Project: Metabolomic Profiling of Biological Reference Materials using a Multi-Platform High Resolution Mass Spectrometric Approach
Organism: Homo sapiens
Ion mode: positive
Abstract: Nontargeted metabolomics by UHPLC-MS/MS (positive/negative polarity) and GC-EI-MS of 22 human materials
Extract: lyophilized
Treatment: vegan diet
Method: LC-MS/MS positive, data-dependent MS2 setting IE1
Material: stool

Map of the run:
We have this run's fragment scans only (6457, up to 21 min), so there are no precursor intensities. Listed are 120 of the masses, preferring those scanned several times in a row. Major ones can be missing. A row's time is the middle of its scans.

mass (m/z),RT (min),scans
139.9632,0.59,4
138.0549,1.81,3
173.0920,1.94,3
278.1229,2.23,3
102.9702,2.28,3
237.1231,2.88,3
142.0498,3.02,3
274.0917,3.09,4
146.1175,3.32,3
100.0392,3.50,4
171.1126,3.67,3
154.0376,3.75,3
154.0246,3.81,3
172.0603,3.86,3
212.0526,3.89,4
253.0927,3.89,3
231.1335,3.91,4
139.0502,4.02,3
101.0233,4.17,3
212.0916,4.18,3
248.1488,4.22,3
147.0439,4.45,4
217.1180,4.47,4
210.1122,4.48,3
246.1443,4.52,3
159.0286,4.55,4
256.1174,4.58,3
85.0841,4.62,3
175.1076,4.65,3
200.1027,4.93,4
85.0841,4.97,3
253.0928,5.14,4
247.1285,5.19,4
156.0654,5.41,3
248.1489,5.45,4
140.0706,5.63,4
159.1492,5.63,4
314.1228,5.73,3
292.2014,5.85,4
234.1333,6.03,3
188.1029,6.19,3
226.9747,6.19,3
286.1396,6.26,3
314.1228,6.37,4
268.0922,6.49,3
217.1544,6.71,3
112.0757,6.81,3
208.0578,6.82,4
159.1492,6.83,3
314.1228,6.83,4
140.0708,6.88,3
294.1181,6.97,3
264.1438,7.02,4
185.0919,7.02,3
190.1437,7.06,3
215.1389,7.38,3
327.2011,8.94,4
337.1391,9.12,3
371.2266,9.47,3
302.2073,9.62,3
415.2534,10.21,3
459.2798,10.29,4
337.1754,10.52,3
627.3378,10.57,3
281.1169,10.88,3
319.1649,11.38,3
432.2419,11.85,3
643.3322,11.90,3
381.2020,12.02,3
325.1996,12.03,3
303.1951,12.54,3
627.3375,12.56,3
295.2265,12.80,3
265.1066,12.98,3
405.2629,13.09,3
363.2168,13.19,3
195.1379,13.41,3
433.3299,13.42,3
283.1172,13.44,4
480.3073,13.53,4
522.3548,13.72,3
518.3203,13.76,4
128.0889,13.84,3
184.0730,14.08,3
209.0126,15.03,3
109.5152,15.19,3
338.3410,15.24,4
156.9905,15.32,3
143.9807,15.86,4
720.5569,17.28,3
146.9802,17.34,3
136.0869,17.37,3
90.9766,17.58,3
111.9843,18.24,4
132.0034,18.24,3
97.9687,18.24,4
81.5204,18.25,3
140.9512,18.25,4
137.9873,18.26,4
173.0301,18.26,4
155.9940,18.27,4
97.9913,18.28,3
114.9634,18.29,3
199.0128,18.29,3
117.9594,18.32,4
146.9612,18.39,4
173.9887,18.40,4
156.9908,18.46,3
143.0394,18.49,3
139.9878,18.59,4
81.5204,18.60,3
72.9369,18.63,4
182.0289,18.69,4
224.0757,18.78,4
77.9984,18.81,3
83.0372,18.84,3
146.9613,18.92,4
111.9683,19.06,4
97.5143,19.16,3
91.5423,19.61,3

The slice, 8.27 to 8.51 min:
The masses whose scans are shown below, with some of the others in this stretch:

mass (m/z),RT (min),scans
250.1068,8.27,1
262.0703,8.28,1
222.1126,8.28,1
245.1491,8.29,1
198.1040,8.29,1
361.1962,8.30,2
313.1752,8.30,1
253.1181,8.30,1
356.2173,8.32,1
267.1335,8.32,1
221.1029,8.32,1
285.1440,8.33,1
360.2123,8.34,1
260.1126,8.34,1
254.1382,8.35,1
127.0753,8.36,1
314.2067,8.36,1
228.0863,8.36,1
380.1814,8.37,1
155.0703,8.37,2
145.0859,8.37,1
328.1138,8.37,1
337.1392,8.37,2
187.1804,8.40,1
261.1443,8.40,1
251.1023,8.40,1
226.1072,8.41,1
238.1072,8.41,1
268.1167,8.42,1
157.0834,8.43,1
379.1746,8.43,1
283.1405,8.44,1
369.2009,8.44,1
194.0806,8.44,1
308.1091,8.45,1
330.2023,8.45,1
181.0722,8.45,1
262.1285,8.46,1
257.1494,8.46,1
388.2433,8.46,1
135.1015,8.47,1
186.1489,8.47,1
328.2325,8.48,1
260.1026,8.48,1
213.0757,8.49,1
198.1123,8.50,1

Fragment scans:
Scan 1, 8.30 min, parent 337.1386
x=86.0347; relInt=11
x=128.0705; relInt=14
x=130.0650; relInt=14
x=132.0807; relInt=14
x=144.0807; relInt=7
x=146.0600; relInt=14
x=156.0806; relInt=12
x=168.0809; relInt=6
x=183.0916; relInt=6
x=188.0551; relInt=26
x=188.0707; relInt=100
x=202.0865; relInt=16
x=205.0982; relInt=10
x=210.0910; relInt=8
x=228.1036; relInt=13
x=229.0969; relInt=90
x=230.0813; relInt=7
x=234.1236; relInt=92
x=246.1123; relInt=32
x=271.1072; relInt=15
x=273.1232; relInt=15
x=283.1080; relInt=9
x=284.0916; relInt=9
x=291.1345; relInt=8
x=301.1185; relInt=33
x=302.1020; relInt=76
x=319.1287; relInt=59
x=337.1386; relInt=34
Ion C16H21N2O6+, likely [M+H]+ of C16H20N2O6; structure open. (p = 0.95).
Annotated peaks: m/z 128.0705 C6H10NO2+ | m/z 130.0650 C9H8N+ | m/z 132.0807 C9H10N+ | m/z 144.0807 C10H10N+ | m/z 146.0600 C9H8NO+ | m/z 156.0806 C11H10N+ | m/z 168.0809 C12H10N+ | m/z 183.0916 C12H11N2+ | m/z 188.0551 C7H10NO5+ | m/z 188.0707 C11H10NO2+ | m/z 202.0865 C12H12NO2+ | m/z 210.0910 C14H12NO+ | m/z 229.0969 C13H13N2O2+ | m/z 230.0813 C13H12NO3+ | m/z 246.1123 C14H16NO3+ (loss of C2H5NO3) | m/z 271.1072 C15H15N2O3+ | m/z 273.1232 C15H17N2O3+ (loss of CH2O2 + H2O) | m/z 283.1080 C16H15N2O3+ (loss of 3 H2O) | m/z 284.0916 C16H14NO4+ (loss of 2 H2O + NH3) | m/z 291.1345 C15H19N2O4+ (loss of CH2O2) | m/z 301.1185 C16H17N2O4+ (loss of 2 H2O) | m/z 302.1020 C16H16NO5+ (loss of H2O + NH3) | m/z 319.1287 C16H19N2O5+ (loss of H2O) | m/z 337.1386 precursor
Candidates for C16H20N2O6 [M+H]+, with the chance of each: NC(Cc1cn(C2OCC(O)C(O)C2O)c2ccccc12)C(=O)O, p=0.08 | NC(Cc1c(C2OCC(O)C(O)C2O)[nH]c2ccccc12)C(=O)O, p=0.08 | NC(Cc1cn(C2OC(CO)C(O)C2O)c2ccccc12)C(=O)O (in silico), p=0.05 | O=C(O)C1Cc2c([nH]c3ccccc23)C(C(O)C(O)C(O)CO)N1, p=0.05 | not listed, p=0.74

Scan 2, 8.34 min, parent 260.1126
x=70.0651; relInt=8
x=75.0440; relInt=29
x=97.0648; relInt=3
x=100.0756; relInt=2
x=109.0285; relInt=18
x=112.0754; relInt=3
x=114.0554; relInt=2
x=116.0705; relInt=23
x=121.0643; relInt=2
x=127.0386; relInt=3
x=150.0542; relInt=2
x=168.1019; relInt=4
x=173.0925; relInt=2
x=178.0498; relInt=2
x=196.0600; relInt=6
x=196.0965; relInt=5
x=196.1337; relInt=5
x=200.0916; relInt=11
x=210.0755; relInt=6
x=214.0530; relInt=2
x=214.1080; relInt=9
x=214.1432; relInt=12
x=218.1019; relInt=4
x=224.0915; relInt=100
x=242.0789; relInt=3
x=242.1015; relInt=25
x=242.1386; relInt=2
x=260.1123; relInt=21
Ion C11H18NO6+, likely [M+H]+ of C11H17NO6; structure open. (p = 0.86). Likely class: Carboxylic acids and derivatives.
Annotated peaks: m/z 70.0651 C4H8N+ | m/z 75.0440 C3H7O2+ | m/z 109.0285 C6H5O2+ | m/z 116.0705 C5H10NO2+ | m/z 168.1019 C9H14NO2+ (loss of C2H4O4) | m/z 196.0600 C9H10NO4+ | m/z 196.0965 C10H14NO3+ (loss of CH2O2 + H2O) | m/z 200.0916 C9H14NO4+ (loss of C2H4O2) | m/z 210.0755 C10H12NO4+ | m/z 214.1080 C10H16NO4+ (loss of CH2O2) | m/z 218.1019 C9H16NO5+ (loss of C2H2O) | m/z 224.0915 C11H14NO4+ (loss of 2 H2O) | m/z 242.1015 C11H16NO5+ (loss of H2O) | m/z 260.1123 precursor
Candidates for C11H17NO6 [M+H]+, with the chance of each: CC(O)(CC(=O)O)CC(=O)N1CCCC1C(=O)O (in silico), p=0.19 | not listed, p=0.81

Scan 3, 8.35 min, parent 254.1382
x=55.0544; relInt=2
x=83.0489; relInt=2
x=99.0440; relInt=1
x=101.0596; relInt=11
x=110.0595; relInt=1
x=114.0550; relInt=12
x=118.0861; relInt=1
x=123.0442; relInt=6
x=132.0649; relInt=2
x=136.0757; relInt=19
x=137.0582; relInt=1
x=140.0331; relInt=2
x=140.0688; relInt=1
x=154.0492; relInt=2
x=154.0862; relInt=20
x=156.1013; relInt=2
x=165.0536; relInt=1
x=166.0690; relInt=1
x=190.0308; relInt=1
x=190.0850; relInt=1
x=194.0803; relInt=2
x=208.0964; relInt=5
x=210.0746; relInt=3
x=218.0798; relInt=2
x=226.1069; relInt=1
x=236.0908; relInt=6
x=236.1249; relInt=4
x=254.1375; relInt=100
Best ion formula, uncertain: C13H20NO4+. (p = 0.65).
Annotated peaks: m/z 55.0544 C4H7+ | m/z 83.0489 C5H7O+ | m/z 99.0440 C5H7O2+ | m/z 101.0596 C5H9O2+ | m/z 110.0595 C6H8NO+ | m/z 114.0550 C5H8NO2+ | m/z 118.0861 C5H12NO2+ | m/z 123.0442 C7H7O2+ | m/z 132.0649 C5H10NO3+ | m/z 136.0757 C8H10NO+ | m/z 154.0492 C7H8NO3+ | m/z 154.0862 C8H12NO2+ | m/z 156.1013 C8H14NO2+ (loss of C5H6O2) | m/z 194.0803 C10H12NO3+ (loss of C3H8O) | m/z 208.0964 C11H14NO3+ (loss of C2H6O) | m/z 226.1069 C11H16NO4+ (loss of C2H4) | m/z 254.1375 precursor

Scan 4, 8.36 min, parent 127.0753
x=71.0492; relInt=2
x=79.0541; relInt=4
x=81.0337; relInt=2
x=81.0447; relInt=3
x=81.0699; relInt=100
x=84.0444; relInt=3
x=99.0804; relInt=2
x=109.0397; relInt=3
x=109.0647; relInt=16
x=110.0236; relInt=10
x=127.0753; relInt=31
Ion formula C7H11O2+; adduct and structure open. (p = 1.00).
Annotated peaks: m/z 81.0699 C6H9+ (loss of CH2O2) | m/z 109.0647 C7H9O+ (loss of H2O) | m/z 127.0753 precursor

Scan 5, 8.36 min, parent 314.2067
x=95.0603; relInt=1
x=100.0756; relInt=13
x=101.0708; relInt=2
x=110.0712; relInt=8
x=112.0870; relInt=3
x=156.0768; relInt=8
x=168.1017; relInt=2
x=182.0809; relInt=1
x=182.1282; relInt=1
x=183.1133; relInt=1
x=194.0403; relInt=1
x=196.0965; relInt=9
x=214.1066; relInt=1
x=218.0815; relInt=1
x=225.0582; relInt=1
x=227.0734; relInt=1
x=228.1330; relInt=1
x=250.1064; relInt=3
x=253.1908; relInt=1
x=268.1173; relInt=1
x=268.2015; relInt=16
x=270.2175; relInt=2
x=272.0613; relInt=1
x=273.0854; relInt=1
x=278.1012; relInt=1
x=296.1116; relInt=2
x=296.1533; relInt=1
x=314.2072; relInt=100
Ion C15H28N3O4+, likely [M+H]+ of C15H27N3O4; structure open. (p = 0.72).
Annotated peaks: m/z 95.0603 C5H7N2+ | m/z 100.0756 C5H10NO+ | m/z 101.0708 C4H9N2O+ | m/z 110.0712 C5H8N3+ | m/z 112.0870 C5H10N3+ | m/z 156.0768 C6H10N3O2+ | m/z 168.1017 C9H14NO2+ | m/z 182.0809 C9H12NO3+ | m/z 182.1282 C9H16N3O+ | m/z 183.1133 C9H15N2O2+ | m/z 196.0965 C10H14NO3+ | m/z 214.1066 C10H16NO4+ | m/z 253.1908 C14H25N2O2+ (loss of CH3NO2) | m/z 268.2015 C14H26N3O2+ (loss of CH2O2) | m/z 270.2175 C14H28N3O2+ (loss of CO2) | m/z 314.2072 precursor
Candidates for C15H27N3O4 [M+H]+, with the chance of each: CCCCCC(O)C(CCO)n1cnc(CC(N)C(=O)O)c1 (in silico), p=0.12 | not listed, p=0.88

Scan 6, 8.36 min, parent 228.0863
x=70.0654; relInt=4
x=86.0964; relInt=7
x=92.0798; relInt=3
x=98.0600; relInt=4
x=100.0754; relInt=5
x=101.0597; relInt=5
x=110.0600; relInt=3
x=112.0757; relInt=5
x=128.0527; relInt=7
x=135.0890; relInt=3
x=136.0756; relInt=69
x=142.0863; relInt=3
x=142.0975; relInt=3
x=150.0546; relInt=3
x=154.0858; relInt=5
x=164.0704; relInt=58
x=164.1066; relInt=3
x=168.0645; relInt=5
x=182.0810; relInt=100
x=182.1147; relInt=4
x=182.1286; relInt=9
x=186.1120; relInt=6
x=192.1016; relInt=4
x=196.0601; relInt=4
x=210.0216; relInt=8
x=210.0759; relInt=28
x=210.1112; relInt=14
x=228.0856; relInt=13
Ion C10H14NO5+, likely [M+H]+ of C10H13NO5; structure open. (p = 0.82).
Annotated peaks: m/z 100.0754 C5H10NO+ | m/z 101.0597 C5H9O2+ | m/z 112.0757 C6H10NO+ | m/z 136.0756 C8H10NO+ (loss of C2H4O4) | m/z 154.0858 C8H12NO2+ (loss of C2H2O3) | m/z 164.0704 C9H10NO2+ (loss of CH2O2 + H2O) | m/z 168.0645 C8H10NO3+ (loss of C2H4O2) | m/z 182.0810 C9H12NO3+ (loss of CH2O2) | m/z 210.0759 C10H12NO4+ (loss of H2O) | m/z 228.0856 precursor

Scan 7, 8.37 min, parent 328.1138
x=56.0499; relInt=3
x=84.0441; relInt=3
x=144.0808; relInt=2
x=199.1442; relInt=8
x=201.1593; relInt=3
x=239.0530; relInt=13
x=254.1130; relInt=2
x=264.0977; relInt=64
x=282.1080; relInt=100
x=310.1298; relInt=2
Formula C13H17N3O7 ([M+H]+), rings plus double bonds: 7. No structure assigned.
Annotated peaks: m/z 239.0530 C9H9N3O5+• | m/z 264.0977 C12H14N3O4+ (loss of CH2O2 + H2O) | m/z 282.1080 C12H16N3O5+ (loss of CH2O2)

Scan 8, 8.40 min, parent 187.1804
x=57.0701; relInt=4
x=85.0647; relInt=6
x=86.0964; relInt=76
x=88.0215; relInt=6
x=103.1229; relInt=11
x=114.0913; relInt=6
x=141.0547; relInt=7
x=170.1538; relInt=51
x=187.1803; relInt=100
Ion C10H23N2O+, likely [M+H]+ of C10H22N2O; structure open. (p = 0.98).
Annotated peaks: m/z 57.0701 C4H9+ | m/z 85.0647 C5H9O+ | m/z 86.0964 C5H12N+ | m/z 103.1229 C5H15N2+ (loss of C5H8O) | m/z 114.0913 C6H12NO+ (loss of C4H11N) | m/z 170.1538 C10H20NO+ (loss of NH3) | m/z 187.1803 precursor
Candidates for C10H22N2O [M+H]+, with the chance of each: C5:0 Cadaverine, CCCCC(=O)NCCCCCN (in silico), p=0.06 | N-(5-aminopentyl)-3-methylbutanamide, CC(C)CC(=O)NCCCCCN (in silico), p=0.05 | not listed, p=0.89

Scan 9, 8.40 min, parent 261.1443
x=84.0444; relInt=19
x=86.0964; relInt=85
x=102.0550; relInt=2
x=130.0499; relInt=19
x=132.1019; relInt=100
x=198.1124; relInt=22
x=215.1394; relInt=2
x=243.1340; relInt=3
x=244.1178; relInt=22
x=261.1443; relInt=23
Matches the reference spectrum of gamma-Glutamylleucine. Formula C11H20N2O5, ion [M+H]+, structure CC(C)CC(N=C(O)CCC(N)C(=O)O)C(=O)O. A positional isomer or stereoisomer could give the same spectrum.
Annotated peaks: m/z 84.0444 C4H6NO+ | m/z 86.0964 C5H12N+ | m/z 102.0550 C4H8NO2+ | m/z 130.0499 C5H8NO3+ | m/z 132.1019 C6H14NO2+ | m/z 198.1124 C10H16NO3+ (loss of CH5NO2) | m/z 243.1340 C11H19N2O4+ (loss of H2O) | m/z 244.1178 C11H18NO5+ (loss of NH3) | m/z 261.1443 precursor

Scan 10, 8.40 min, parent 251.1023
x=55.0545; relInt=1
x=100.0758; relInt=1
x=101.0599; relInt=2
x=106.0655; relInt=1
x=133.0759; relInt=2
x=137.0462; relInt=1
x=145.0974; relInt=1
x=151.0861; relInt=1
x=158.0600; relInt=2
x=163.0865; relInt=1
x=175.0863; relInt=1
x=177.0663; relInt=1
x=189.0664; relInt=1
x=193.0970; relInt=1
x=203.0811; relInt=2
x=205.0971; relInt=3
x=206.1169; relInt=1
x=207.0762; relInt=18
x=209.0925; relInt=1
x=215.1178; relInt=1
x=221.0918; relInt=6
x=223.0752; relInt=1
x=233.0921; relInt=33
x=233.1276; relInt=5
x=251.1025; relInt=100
Ion formula C12H15N2O4+; adduct and structure open. (p = 0.99).
Annotated peaks: m/z 101.0599 C5H9O2+ | m/z 133.0759 C8H9N2+ | m/z 158.0600 C10H8NO+ (loss of C2H7NO3) | m/z 193.0970 C10H13N2O2+ (loss of C2H2O2) | m/z 203.0811 C11H11N2O2+ (loss of CH4O2) | m/z 205.0971 C11H13N2O2+ (loss of CH2O2) | m/z 207.0762 C10H11N2O3+ (loss of C2H4O) | m/z 221.0918 C11H13N2O3+ (loss of CH2O) | m/z 233.0921 C12H13N2O3+ (loss of H2O) | m/z 251.1025 precursor

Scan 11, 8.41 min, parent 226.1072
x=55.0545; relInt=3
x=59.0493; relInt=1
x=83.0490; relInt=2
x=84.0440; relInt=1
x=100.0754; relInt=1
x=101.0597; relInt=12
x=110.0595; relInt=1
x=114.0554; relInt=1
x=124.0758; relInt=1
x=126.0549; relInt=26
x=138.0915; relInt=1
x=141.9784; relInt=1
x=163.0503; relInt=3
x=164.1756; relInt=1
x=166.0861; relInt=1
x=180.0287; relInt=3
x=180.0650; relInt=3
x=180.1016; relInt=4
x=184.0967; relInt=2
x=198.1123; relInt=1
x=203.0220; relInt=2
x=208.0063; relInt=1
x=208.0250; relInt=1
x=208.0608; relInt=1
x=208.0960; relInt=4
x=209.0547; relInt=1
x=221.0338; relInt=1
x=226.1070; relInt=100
Ion C11H16NO4+, likely [M+H]+ of C11H15NO4; structure open. (p = 0.89).
Annotated peaks: m/z 55.0545 C4H7+ | m/z 83.0490 C5H7O+ | m/z 101.0597 C5H9O2+ | m/z 124.0758 C7H10NO+ | m/z 126.0549 C6H8NO2+ | m/z 166.0861 C9H12NO2+ (loss of C2H4O2) | m/z 180.0650 C9H10NO3+ (loss of C2H6O) | m/z 180.1016 C10H14NO2+ (loss of CH2O2) | m/z 184.0967 C9H14NO3+ (loss of C2H2O) | m/z 198.1123 C10H16NO3+ (loss of CO) | m/z 208.0960 C11H14NO3+ (loss of H2O) | m/z 226.1070 precursor
Candidates for C11H15NO4 [M+H]+, with the chance of each: 5-(3-hydroxy-2-methyl-4-oxo-1-pyridinyl)pentanoic acid, Cc1c(O)c(=O)ccn1CCCCC(=O)O, p=0.17 | Cc1cc(O)cc(=O)n1CCCCC(=O)O (in silico), p=0.06 | not listed, p=0.77

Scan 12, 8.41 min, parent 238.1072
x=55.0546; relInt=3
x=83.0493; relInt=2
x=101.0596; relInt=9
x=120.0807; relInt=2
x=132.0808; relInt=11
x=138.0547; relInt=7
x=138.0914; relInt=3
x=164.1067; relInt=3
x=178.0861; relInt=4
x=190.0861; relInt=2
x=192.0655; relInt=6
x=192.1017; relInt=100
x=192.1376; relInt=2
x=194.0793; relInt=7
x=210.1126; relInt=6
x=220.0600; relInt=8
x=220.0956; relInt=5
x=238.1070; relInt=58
Ion C12H16NO4+, likely [M+H]+ of C12H15NO4; structure open. (p = 0.93).
Annotated peaks: m/z 101.0596 C5H9O2+ | m/z 132.0808 C9H10N+ | m/z 138.0547 C7H8NO2+ | m/z 192.0655 C10H10NO3+ (loss of C2H6O) | m/z 192.1017 C11H14NO2+ (loss of CH2O2) | m/z 210.1126 C11H16NO3+ (loss of CO) | m/z 238.1070 precursor

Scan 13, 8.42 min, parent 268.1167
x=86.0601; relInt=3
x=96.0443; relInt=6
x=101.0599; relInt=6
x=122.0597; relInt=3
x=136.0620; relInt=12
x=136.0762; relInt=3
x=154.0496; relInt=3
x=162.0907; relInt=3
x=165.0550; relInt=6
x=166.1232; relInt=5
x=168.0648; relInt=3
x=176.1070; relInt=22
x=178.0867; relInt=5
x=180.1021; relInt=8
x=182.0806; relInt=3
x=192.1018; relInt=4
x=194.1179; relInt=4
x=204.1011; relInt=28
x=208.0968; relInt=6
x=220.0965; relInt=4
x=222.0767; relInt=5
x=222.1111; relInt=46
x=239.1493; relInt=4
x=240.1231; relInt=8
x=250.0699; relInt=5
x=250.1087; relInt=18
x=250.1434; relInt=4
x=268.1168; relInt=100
Precursor loses CO to 240.1231, CH2O2 to 222.1111, C2H4O2 to 208.0968, CH2O2 + H2O to 204.1011. Low-mass fragments fit 166.1232 C10H16NO+, 154.0496 C7H8NO3+, 136.0762 C8H10NO+, 136.0620 C5H6N5+, 122.0597 C7H8NO+, 101.0599 C5H9O2+, 96.0443 C5H6NO+, 86.0601 C4H8NO+. Often a marker: 136.0620 (protonated adenine); isomers are possible.

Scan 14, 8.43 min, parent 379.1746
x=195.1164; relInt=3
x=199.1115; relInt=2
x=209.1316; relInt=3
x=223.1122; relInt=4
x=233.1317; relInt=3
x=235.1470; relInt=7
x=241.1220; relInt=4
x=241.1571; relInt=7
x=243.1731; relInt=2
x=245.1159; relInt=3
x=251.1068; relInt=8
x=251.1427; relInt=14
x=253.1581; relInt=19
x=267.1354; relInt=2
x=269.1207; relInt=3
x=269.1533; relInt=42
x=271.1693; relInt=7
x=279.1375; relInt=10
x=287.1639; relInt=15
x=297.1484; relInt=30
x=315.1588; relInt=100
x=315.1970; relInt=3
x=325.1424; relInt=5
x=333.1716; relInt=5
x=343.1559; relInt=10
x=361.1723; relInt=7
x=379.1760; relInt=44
Ion C20H27O7+, likely [M+H]+ of C20H26O7; structure open. (p = 0.92).
Annotated peaks: m/z 251.1068 C17H15O2+ | m/z 251.1427 C18H19O+ | m/z 253.1581 C18H21O+ | m/z 269.1533 C18H21O2+ | m/z 271.1693 C18H23O2+ | m/z 279.1375 C19H19O2+ | m/z 287.1639 C18H23O3+ (loss of C2H4O4) | m/z 297.1484 C19H21O3+ | m/z 315.1588 C19H23O4+ (loss of CH2O2 + H2O) | m/z 325.1424 C20H21O4+ (loss of 3 H2O) | m/z 379.1760 precursor
Candidates for C20H26O7 [M+H]+, with the chance of each: C=C1CC23CC1(O)CCC2C1(C=O)CCC(O)C(C)(C(=O)O)C1C3C(=O)O, p=0.06 | Gibberellin A99, C=C1CC23CC1(O)CCC2C1(C=O)CC(O)CC(C)(C(=O)O)C1C3C(=O)O, p=0.04 | not listed, p=0.90

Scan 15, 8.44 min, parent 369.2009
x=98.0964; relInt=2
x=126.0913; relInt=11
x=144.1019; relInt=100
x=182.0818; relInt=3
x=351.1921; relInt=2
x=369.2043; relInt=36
Formula candidates: C18H29N2O6+, score 0.57. The first would be C18H28N2O6 as [M+H]+. Assuming C18H29N2O6+: assigned ions: 144.1019 C7H14NO2+, 126.0913 C7H12NO+.

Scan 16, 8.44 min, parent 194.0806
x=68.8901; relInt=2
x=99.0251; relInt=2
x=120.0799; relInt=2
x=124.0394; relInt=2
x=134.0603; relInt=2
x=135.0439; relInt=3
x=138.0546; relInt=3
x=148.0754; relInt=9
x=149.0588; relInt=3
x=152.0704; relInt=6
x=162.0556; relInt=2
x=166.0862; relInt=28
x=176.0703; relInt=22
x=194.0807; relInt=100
Ion formula C10H12NO3+; adduct and structure open. May be an in-source fragment. (p = 0.99).
Annotated peaks: m/z 120.0799 C8H10N+ (loss of C2H2O3) | m/z 124.0394 C6H6NO2+ (loss of C4H6O) | m/z 134.0603 C8H8NO+ (loss of C2H4O2) | m/z 135.0439 C8H7O2+ (loss of C2H5NO) | m/z 138.0546 C7H8NO2+ (loss of C3H4O) | m/z 148.0754 C9H10NO+ (loss of CH2O2) | m/z 149.0588 C9H9O2+ (loss of CH3NO) | m/z 152.0704 C8H10NO2+ (loss of C2H2O) | m/z 162.0556 C9H8NO2+ (loss of CH4O) | m/z 166.0862 C9H12NO2+ (loss of CO) | m/z 176.0703 C10H10NO2+ (loss of H2O) | m/z 194.0807 precursor

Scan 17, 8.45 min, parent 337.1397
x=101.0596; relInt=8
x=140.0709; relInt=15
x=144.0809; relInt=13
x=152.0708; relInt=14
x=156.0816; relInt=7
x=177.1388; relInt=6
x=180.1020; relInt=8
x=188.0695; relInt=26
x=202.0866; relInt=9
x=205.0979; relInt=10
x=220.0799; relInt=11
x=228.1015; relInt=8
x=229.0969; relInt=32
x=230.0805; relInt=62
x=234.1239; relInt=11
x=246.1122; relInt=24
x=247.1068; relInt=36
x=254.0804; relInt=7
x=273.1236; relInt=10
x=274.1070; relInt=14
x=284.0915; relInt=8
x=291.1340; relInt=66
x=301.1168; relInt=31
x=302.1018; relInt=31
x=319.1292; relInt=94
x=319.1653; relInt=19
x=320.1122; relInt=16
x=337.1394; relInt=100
Ion C16H21N2O6+, likely [M+H]+ of C16H20N2O6; structure open. (p = 0.97).
Annotated peaks: m/z 101.0596 C5H9O2+ | m/z 140.0709 C7H10NO2+ | m/z 144.0809 C10H10N+ | m/z 152.0708 C8H10NO2+ | m/z 156.0816 C11H10N+ | m/z 177.1388 C11H17N2+ | m/z 180.1020 C10H14NO2+ | m/z 202.0866 C12H12NO2+ | m/z 205.0979 C11H13N2O2+ | m/z 228.1015 C14H14NO2+ | m/z 229.0969 C13H13N2O2+ | m/z 230.0805 C13H12NO3+ | m/z 246.1122 C14H16NO3+ (loss of C2H5NO3) | m/z 247.1068 C13H15N2O3+ (loss of C3H6O3) | m/z 254.0804 C15H12NO3+ | m/z 273.1236 C15H17N2O3+ (loss of CH2O2 + H2O) | m/z 274.1070 C15H16NO4+ (loss of CH5NO2) | m/z 284.0915 C16H14NO4+ (loss of 2 H2O + NH3) | m/z 291.1340 C15H19N2O4+ (loss of CH2O2) | m/z 302.1018 C16H16NO5+ (loss of H2O + NH3) | m/z 319.1292 C16H19N2O5+ (loss of H2O) | m/z 320.1122 C16H18NO6+ (loss of NH3) | m/z 337.1394 precursor

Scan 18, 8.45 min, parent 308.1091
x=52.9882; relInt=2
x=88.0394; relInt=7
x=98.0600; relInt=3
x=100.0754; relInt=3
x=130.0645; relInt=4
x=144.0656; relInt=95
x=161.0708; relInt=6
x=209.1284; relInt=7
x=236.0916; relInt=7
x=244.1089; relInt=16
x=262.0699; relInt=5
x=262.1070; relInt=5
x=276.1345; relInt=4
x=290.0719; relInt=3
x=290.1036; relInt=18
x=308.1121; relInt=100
Low-mass fragments fit 144.0656 C6H10NO3+, 88.0394 C3H6NO2+. Formula candidates: C10H18N3O8+, score 0.20.

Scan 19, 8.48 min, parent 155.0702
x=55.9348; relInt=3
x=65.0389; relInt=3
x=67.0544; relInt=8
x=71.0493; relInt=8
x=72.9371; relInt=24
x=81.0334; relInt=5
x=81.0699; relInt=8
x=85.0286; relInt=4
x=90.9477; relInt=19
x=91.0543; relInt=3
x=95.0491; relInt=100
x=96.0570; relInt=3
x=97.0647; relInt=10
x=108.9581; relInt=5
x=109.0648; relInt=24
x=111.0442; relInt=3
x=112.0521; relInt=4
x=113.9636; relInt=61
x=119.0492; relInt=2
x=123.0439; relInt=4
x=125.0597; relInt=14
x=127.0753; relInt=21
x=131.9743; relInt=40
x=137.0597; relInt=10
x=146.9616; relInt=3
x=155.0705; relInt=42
Ion formula C8H11O3+; adduct and structure open. (p = 1.00).
Annotated peaks: m/z 67.0544 C5H7+ (loss of C3H4O3) | m/z 71.0493 C4H7O+ (loss of C4H4O2) | m/z 81.0334 C5H5O+ (loss of C3H6O2) | m/z 81.0699 C6H9+ (loss of C2H2O3) | m/z 95.0491 C6H7O+ (loss of C2H4O2) | m/z 97.0647 C6H9O+ (loss of C2H2O2) | m/z 109.0648 C7H9O+ (loss of CH2O2) | m/z 123.0439 C7H7O2+ (loss of CH4O) | m/z 125.0597 C7H9O2+ (loss of CH2O) | m/z 127.0753 C7H11O2+ (loss of CO) | m/z 137.0597 C8H9O2+ (loss of H2O) | m/z 155.0705 precursor

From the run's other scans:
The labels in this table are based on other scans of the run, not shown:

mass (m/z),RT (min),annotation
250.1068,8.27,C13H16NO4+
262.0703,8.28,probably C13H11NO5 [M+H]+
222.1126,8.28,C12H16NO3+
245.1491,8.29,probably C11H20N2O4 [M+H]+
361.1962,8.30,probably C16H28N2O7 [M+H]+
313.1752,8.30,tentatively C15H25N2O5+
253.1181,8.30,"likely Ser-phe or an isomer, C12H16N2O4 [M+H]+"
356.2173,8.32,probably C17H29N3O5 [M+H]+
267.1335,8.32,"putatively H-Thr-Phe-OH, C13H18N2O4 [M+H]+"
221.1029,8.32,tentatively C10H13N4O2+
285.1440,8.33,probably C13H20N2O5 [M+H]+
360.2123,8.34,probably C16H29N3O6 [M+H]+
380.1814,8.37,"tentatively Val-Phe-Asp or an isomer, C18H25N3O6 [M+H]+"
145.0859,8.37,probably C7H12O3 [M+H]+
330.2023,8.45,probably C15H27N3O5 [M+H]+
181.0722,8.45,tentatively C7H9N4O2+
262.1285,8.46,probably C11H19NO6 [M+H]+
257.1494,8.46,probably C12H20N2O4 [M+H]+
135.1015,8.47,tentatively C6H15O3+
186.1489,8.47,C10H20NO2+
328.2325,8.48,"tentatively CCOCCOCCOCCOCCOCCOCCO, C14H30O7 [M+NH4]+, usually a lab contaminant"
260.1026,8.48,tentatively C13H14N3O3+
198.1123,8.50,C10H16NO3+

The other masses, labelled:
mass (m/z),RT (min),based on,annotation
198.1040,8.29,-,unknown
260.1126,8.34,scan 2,probably C11H17NO6 [M+H]+
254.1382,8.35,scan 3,tentatively C13H20NO4+
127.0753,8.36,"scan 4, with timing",probably [M+H-H2O]+ of the molecule that gives 145.0859 (C7H12O3)
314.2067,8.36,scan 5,probably C15H27N3O4 [M+H]+
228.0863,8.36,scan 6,probably C10H13NO5 [M+H]+
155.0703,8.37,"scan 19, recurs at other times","C8H11O3+ (perhaps background, or a peak's tail)"
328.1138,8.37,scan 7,probably C13H17N3O7 [M+H]+
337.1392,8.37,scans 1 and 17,probably C16H20N2O6 [M+H]+
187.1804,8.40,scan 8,probably C10H22N2O [M+H]+
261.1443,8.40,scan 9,"putatively gamma-Glutamylleucine or an isomer, C11H20N2O5 [M+H]+"
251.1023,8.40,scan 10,C12H15N2O4+
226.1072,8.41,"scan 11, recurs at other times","probably C11H15NO4 [M+H]+ (perhaps background, or a peak's tail)"
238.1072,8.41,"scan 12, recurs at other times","probably C12H15NO4 [M+H]+ (perhaps background, or a peak's tail)"
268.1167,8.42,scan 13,unknown
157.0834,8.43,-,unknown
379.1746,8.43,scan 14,probably C20H26O7 [M+H]+
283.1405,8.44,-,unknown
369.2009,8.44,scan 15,unknown
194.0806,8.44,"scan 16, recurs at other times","C10H12NO3+ (perhaps background, or a peak's tail)"
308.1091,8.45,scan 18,unknown
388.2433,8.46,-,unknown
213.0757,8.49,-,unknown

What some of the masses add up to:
- At 8.37 min, 2 masses probably come from one molecule, C7H12O3: 145.0859 [M+H]+ and 127.0753 [M+H-H2O]+.